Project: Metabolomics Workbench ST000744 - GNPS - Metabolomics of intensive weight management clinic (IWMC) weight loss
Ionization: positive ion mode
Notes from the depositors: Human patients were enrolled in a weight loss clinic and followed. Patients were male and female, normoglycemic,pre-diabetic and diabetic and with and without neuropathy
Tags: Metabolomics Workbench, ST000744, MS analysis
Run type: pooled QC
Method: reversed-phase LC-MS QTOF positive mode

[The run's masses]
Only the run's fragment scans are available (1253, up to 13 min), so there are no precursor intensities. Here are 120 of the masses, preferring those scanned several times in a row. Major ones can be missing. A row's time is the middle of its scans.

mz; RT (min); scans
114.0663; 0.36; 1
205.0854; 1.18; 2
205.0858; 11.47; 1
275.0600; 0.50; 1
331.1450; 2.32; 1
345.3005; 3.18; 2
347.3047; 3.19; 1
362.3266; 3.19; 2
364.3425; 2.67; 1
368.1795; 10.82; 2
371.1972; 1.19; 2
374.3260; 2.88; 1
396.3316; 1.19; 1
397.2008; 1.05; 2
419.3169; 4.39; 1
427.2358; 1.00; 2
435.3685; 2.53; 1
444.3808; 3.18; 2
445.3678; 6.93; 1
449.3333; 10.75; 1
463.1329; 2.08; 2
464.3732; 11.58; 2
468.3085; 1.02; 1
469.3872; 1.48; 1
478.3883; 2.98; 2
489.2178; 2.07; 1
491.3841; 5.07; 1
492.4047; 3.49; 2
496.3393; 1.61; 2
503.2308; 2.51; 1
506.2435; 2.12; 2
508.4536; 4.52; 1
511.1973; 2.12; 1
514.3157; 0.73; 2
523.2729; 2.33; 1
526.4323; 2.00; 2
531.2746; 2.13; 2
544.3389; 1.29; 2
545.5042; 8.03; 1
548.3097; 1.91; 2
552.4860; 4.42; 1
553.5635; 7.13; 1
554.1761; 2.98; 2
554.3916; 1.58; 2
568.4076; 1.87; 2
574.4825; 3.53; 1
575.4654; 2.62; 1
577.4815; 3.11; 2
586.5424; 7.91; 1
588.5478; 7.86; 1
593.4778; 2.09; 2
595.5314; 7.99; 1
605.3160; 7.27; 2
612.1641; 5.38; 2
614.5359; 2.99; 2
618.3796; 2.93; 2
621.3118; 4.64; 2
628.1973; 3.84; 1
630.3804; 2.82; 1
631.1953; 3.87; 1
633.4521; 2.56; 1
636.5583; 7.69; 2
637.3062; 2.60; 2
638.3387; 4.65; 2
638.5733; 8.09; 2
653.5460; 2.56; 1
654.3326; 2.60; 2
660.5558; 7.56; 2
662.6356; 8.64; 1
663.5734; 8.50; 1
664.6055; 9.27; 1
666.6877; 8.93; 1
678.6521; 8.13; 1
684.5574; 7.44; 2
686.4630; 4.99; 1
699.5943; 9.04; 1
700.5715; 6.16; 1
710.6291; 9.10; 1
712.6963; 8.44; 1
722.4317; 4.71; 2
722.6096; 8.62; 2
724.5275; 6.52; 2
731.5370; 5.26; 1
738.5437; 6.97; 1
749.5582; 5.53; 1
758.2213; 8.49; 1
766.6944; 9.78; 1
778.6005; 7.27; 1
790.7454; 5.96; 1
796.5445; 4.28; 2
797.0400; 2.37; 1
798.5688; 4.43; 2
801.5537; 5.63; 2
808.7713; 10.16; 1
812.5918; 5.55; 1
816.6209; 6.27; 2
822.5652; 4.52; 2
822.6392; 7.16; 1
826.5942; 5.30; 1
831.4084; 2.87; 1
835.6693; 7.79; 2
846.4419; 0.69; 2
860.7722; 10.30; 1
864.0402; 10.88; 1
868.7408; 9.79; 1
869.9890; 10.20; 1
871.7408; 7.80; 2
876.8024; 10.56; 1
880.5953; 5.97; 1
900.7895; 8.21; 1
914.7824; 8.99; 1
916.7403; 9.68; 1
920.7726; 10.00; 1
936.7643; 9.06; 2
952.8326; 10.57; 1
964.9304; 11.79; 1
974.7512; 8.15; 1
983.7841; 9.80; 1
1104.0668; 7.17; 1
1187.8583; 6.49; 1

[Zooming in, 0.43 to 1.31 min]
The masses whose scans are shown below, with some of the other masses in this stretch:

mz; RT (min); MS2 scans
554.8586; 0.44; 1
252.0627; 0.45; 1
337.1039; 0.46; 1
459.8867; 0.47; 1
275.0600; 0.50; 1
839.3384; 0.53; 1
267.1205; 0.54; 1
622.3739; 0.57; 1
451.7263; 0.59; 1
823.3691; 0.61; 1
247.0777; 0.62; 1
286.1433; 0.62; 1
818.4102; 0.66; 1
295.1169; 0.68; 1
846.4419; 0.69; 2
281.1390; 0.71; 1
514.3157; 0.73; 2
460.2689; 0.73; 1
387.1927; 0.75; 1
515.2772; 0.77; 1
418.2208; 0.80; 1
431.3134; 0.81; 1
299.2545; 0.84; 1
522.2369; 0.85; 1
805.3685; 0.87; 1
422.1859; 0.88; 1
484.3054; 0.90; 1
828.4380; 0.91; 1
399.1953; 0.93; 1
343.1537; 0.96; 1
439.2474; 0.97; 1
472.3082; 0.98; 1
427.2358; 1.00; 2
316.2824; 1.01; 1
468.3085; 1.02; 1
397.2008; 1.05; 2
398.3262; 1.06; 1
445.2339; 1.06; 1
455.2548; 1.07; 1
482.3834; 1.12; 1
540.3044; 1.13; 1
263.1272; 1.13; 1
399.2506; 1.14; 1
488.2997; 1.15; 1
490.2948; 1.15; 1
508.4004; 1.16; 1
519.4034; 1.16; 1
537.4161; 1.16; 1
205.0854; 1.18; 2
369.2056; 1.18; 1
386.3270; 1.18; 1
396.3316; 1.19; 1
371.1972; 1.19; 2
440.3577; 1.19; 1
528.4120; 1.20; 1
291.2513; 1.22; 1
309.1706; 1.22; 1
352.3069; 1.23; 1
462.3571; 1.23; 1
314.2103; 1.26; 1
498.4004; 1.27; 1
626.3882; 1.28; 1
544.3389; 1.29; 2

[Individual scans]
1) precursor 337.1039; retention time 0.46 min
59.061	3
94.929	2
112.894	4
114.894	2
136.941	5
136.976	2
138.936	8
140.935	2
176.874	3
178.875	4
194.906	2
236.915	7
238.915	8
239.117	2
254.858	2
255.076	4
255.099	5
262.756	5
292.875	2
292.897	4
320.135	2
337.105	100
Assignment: Best ion formula, uncertain: C18H18NaO5+. This ion alone may not settle the call.

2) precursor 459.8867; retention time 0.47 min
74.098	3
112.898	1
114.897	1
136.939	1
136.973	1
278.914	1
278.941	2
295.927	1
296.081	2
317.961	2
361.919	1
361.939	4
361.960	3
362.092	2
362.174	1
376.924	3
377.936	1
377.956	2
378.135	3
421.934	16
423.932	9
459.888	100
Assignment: Reads as inorganic or metal-containing ion. (p = 0.65)

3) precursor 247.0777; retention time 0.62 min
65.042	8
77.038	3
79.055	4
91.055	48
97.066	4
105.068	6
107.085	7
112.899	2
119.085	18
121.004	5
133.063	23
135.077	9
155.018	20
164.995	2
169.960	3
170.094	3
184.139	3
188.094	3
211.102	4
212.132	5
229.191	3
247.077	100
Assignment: Best ion formula, uncertain: C14H15O2S+.

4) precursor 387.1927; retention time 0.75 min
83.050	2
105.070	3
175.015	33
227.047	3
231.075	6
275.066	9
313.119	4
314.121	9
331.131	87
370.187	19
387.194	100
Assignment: Best ion formula, uncertain: C21H27N2O5+. A better scan would help confirm this.

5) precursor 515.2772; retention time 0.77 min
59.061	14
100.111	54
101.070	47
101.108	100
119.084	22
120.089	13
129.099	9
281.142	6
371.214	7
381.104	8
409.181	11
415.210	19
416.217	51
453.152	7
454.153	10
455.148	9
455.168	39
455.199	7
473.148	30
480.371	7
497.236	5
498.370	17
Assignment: By mass alone: 101.070 C4H9N2O+, 100.111 C6H14N+. No formula scored well. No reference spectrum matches.

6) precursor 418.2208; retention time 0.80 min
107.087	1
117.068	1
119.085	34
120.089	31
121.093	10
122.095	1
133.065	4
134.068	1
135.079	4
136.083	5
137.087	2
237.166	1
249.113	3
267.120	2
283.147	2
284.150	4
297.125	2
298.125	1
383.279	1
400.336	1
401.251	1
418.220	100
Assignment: Best ion formula, uncertain: C23H32NO6+. This spectrum alone may not be enough to confirm it. (p = 0.56).
Peak assignments:
- m/z 119.085 C9H11+
- m/z 133.065 C9H9O+
- m/z 135.079 C9H11O+
- m/z 249.113 C14H17O4+
- m/z 283.147 C22H19+
- m/z 284.150 C14H22NO5+
- m/z 418.220 precursor

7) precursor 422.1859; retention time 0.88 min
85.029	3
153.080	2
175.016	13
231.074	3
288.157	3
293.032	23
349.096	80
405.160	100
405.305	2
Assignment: Mass differences fit NH3 to 405.160. No formula scored well. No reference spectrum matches.

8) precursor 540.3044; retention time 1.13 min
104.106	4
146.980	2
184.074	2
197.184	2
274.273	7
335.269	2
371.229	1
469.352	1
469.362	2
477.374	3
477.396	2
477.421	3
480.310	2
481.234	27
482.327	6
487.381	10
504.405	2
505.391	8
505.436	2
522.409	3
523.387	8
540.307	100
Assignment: Tentatively the lipid LPC 18:3 (C26H48NO7P, [M+Na]+). This spectrum alone may not be enough to confirm it. (p = 0.51).
Peak assignments:
- m/z 104.106 C5H14NO+
- m/z 274.273 C16H36NO2+
- m/z 480.310 C23H47NO7P+ loss of C3HNa
- m/z 481.234 C23H39NaO7P+ loss of C3H9N
- m/z 540.307 precursor

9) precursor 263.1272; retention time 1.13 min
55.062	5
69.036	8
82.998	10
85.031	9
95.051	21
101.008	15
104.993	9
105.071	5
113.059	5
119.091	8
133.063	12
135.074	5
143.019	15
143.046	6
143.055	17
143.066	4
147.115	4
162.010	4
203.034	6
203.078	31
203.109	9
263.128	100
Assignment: By mass alone: 105.071 C8H9+. No formula scored well. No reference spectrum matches.

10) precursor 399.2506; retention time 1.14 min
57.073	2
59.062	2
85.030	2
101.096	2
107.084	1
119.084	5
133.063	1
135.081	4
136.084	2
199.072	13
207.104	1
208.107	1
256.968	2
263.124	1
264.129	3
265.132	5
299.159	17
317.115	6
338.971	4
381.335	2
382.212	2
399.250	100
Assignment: Best ion formula, uncertain: C18H40O7P+. A better scan would help confirm this.

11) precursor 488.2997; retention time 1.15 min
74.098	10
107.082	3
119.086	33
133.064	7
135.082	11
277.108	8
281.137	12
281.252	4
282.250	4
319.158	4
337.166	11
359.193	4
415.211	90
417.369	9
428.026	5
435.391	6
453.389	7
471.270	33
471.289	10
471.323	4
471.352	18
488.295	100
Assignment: Mass differences fit NH3 to 471.270. By mass alone: 119.086 C9H11+. No formula scored well. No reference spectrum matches.

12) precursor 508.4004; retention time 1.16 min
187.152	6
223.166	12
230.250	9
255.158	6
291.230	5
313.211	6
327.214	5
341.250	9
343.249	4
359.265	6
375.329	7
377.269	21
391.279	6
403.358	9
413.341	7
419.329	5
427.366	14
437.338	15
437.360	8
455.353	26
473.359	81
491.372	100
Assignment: Best ion formula, uncertain: C30H54NO5+. (p = 0.60).
Peak assignments:
- m/z 255.158 C14H23O4+
- m/z 327.214 C18H31O5+
- m/z 343.249 C19H35O5+
- m/z 377.269 C23H37O4+
- m/z 403.358 C27H47O2+
- m/z 413.341 C28H45O2+
- m/z 419.329 C30H43O+
- m/z 437.338 C30H45O2+
- m/z 437.360 C27H49O4+ loss of C3H5NO
- m/z 455.353 C30H47O3+ loss of 2 H2O + NH3
- m/z 473.359 C30H49O4+ loss of H2O + NH3
- m/z 491.372 C30H51O5+ loss of NH3

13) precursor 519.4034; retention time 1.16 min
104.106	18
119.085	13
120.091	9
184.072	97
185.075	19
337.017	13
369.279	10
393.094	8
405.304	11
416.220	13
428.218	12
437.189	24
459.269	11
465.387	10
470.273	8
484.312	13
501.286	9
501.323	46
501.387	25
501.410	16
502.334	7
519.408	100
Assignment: By mass alone: 119.085 C9H11+, 104.106 C5H14NO+. Often a marker: 104.106 (choline); isomers are possible. No formula scored well. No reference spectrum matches.

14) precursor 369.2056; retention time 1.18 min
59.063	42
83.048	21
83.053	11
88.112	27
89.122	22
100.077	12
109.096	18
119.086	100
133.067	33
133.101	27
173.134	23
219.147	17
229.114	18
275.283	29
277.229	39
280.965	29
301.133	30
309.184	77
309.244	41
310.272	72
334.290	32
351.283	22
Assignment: Mass differences fit C2H4O2 to 309.184. By mass alone: 133.101 C10H13+, 119.086 C9H11+, 88.112 C5H14N+. No formula scored well. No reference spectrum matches.

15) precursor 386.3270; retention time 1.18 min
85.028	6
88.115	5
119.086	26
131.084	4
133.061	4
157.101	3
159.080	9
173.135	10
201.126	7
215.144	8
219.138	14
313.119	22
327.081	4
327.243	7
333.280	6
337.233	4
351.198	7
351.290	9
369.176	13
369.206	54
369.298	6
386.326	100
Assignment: Mass differences fit NH3 to 369.298, H2O + NH3 to 351.290. By mass alone: 157.101 C12H13+, 119.086 C9H11+, 85.028 C4H5O2+. No formula scored well. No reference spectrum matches.

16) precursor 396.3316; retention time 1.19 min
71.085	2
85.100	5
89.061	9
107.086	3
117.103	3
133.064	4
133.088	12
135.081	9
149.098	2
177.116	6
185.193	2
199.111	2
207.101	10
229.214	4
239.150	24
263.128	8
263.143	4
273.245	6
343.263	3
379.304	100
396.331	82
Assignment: [M+NH4]+ of C20H42O6; a weak lead is 2-[2-[2-[2-(2-decoxyethoxy)ethoxy]ethoxy]ethoxy]ethanol, CCCCCCCCCCOCCOCCOCCOCCOCCO or something close to it. (p = 0.60).
Peak assignments:
- m/z 133.064 C9H9O+
- m/z 135.081 C9H11O+
- m/z 239.150 C10H23O6+
- m/z 379.304 C20H43O6+ loss of NH3
- m/z 396.331 precursor

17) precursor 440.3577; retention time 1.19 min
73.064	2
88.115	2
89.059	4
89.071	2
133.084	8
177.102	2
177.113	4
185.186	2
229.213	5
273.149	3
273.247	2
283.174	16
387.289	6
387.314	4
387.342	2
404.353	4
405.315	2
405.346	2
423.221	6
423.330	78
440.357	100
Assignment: Likely formula C22H46O7 ([M+NH4]+, ion C22H50NO7+). A better scan would help confirm this. (p = 0.87).
Structure candidates for C22H46O7 [M+NH4]+, most likely first:
- CCCCCCCCCCOCCOCCOCCOCCOCCOCCO: 45%
- CC(C)CCCCCCCOCCOCCOCCOCCOCCOCCO: 3%
- CCCCCC(CCC)COCCOCCOCCOCCOCCOCCO: 3%
- none of these: 49%
Peak assignments:
- m/z 89.059 C4H9O2+
- m/z 177.113 C8H17O4+
- m/z 283.174 C12H27O7+
- m/z 423.330 C22H47O7+ loss of NH3
- m/z 440.357 precursor

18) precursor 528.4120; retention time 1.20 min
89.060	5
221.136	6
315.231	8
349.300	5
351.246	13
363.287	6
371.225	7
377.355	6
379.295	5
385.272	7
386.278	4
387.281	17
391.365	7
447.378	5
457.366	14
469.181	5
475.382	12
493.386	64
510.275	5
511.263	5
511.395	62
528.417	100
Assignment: By mass alone: 89.060 C4H9O2+. No formula scored well. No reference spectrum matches.

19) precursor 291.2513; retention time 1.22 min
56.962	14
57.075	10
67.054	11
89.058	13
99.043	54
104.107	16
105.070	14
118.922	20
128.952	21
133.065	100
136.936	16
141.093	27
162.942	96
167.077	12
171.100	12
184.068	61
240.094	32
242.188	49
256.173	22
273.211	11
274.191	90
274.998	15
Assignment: By mass alone: 67.054 C5H7+. No formula scored well. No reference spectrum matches.

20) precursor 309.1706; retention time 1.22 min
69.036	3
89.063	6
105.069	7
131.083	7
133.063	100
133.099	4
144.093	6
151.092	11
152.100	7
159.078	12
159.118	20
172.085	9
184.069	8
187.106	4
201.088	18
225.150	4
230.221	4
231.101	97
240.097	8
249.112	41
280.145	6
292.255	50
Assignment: Best ion formula, uncertain: C17H25O5+. A better scan would help confirm this.

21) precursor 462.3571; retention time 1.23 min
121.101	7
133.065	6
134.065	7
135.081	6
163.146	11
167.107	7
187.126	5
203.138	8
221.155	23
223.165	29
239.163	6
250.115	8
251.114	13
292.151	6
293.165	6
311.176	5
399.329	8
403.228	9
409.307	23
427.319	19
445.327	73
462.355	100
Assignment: Best ion formula, uncertain: C28H48NO4+. A better scan would help confirm this.

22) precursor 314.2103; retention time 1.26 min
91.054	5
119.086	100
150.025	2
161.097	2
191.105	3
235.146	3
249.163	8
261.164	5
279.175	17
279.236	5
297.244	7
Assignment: Likely formula C20H24O2 ([M+NH4]+, ion C20H28NO2+). (p = 0.79).
Peak assignments:
- m/z 91.054 C7H7+
- m/z 119.086 C9H11+
- m/z 249.163 C19H21+
- m/z 261.164 C20H21+ loss of 2 H2O + NH3
- m/z 279.175 C20H23O+ loss of H2O + NH3

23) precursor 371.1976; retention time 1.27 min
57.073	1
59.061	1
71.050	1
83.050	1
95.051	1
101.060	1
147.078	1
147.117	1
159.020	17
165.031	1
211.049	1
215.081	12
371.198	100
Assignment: Reads as metal adduct ion. (p = 0.51)

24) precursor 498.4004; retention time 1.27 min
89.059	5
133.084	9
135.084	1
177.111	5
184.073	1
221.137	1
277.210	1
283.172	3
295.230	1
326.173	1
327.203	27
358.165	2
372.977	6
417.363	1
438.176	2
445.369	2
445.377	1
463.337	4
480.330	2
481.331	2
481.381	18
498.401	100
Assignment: The ion is C25H56NO8+. A better scan would help confirm this.

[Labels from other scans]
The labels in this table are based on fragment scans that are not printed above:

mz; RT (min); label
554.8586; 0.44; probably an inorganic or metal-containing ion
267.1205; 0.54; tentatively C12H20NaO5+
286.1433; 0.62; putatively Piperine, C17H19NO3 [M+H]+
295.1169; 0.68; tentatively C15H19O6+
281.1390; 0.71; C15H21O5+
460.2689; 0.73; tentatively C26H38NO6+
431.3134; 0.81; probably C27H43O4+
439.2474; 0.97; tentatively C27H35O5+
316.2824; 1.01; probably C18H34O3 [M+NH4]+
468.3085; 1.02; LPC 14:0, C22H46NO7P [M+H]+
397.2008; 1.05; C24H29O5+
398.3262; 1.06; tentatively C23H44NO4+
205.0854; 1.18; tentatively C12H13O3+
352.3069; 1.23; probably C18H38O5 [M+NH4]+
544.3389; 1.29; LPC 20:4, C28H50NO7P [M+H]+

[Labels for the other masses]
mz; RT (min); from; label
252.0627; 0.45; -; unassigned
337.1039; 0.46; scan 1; tentatively C18H18NaO5+
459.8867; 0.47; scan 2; probably an inorganic or metal-containing ion
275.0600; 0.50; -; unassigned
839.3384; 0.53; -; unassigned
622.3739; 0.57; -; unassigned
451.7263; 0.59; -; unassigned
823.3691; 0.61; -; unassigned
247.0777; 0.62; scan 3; tentatively C14H15O2S+
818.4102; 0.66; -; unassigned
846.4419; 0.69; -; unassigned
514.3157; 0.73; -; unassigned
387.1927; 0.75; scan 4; tentatively C21H27N2O5+
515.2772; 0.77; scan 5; unassigned
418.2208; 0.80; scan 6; tentatively C23H32NO6+
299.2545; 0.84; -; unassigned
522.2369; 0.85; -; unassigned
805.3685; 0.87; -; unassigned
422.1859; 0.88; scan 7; unassigned
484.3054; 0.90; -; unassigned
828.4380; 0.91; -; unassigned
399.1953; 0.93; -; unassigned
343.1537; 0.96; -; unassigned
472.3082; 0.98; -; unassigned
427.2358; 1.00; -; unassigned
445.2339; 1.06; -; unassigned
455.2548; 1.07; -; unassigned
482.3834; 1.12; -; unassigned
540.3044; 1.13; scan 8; tentatively LPC 18:3, C26H48NO7P [M+Na]+
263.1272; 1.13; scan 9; unassigned
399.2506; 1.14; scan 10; tentatively C18H40O7P+
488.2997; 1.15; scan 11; unassigned
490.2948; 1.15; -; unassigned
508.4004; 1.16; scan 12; tentatively C30H54NO5+
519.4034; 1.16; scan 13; unassigned
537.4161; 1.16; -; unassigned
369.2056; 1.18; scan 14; unassigned
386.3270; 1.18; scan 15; unassigned
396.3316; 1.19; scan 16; tentatively 2-[2-[2-[2-(2-decoxyethoxy)ethoxy]ethoxy]ethoxy]ethanol or an isomer, C20H42O6 [M+NH4]+, usually a lab contaminant
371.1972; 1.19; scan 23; probably a metal adduct ion
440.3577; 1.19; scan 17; probably C22H46O7 [M+NH4]+
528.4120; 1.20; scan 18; unassigned
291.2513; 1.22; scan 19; unassigned
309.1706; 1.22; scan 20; tentatively C17H25O5+
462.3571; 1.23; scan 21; tentatively C28H48NO4+
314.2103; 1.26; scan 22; probably C20H24O2 [M+NH4]+
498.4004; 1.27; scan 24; probably C25H56NO8+
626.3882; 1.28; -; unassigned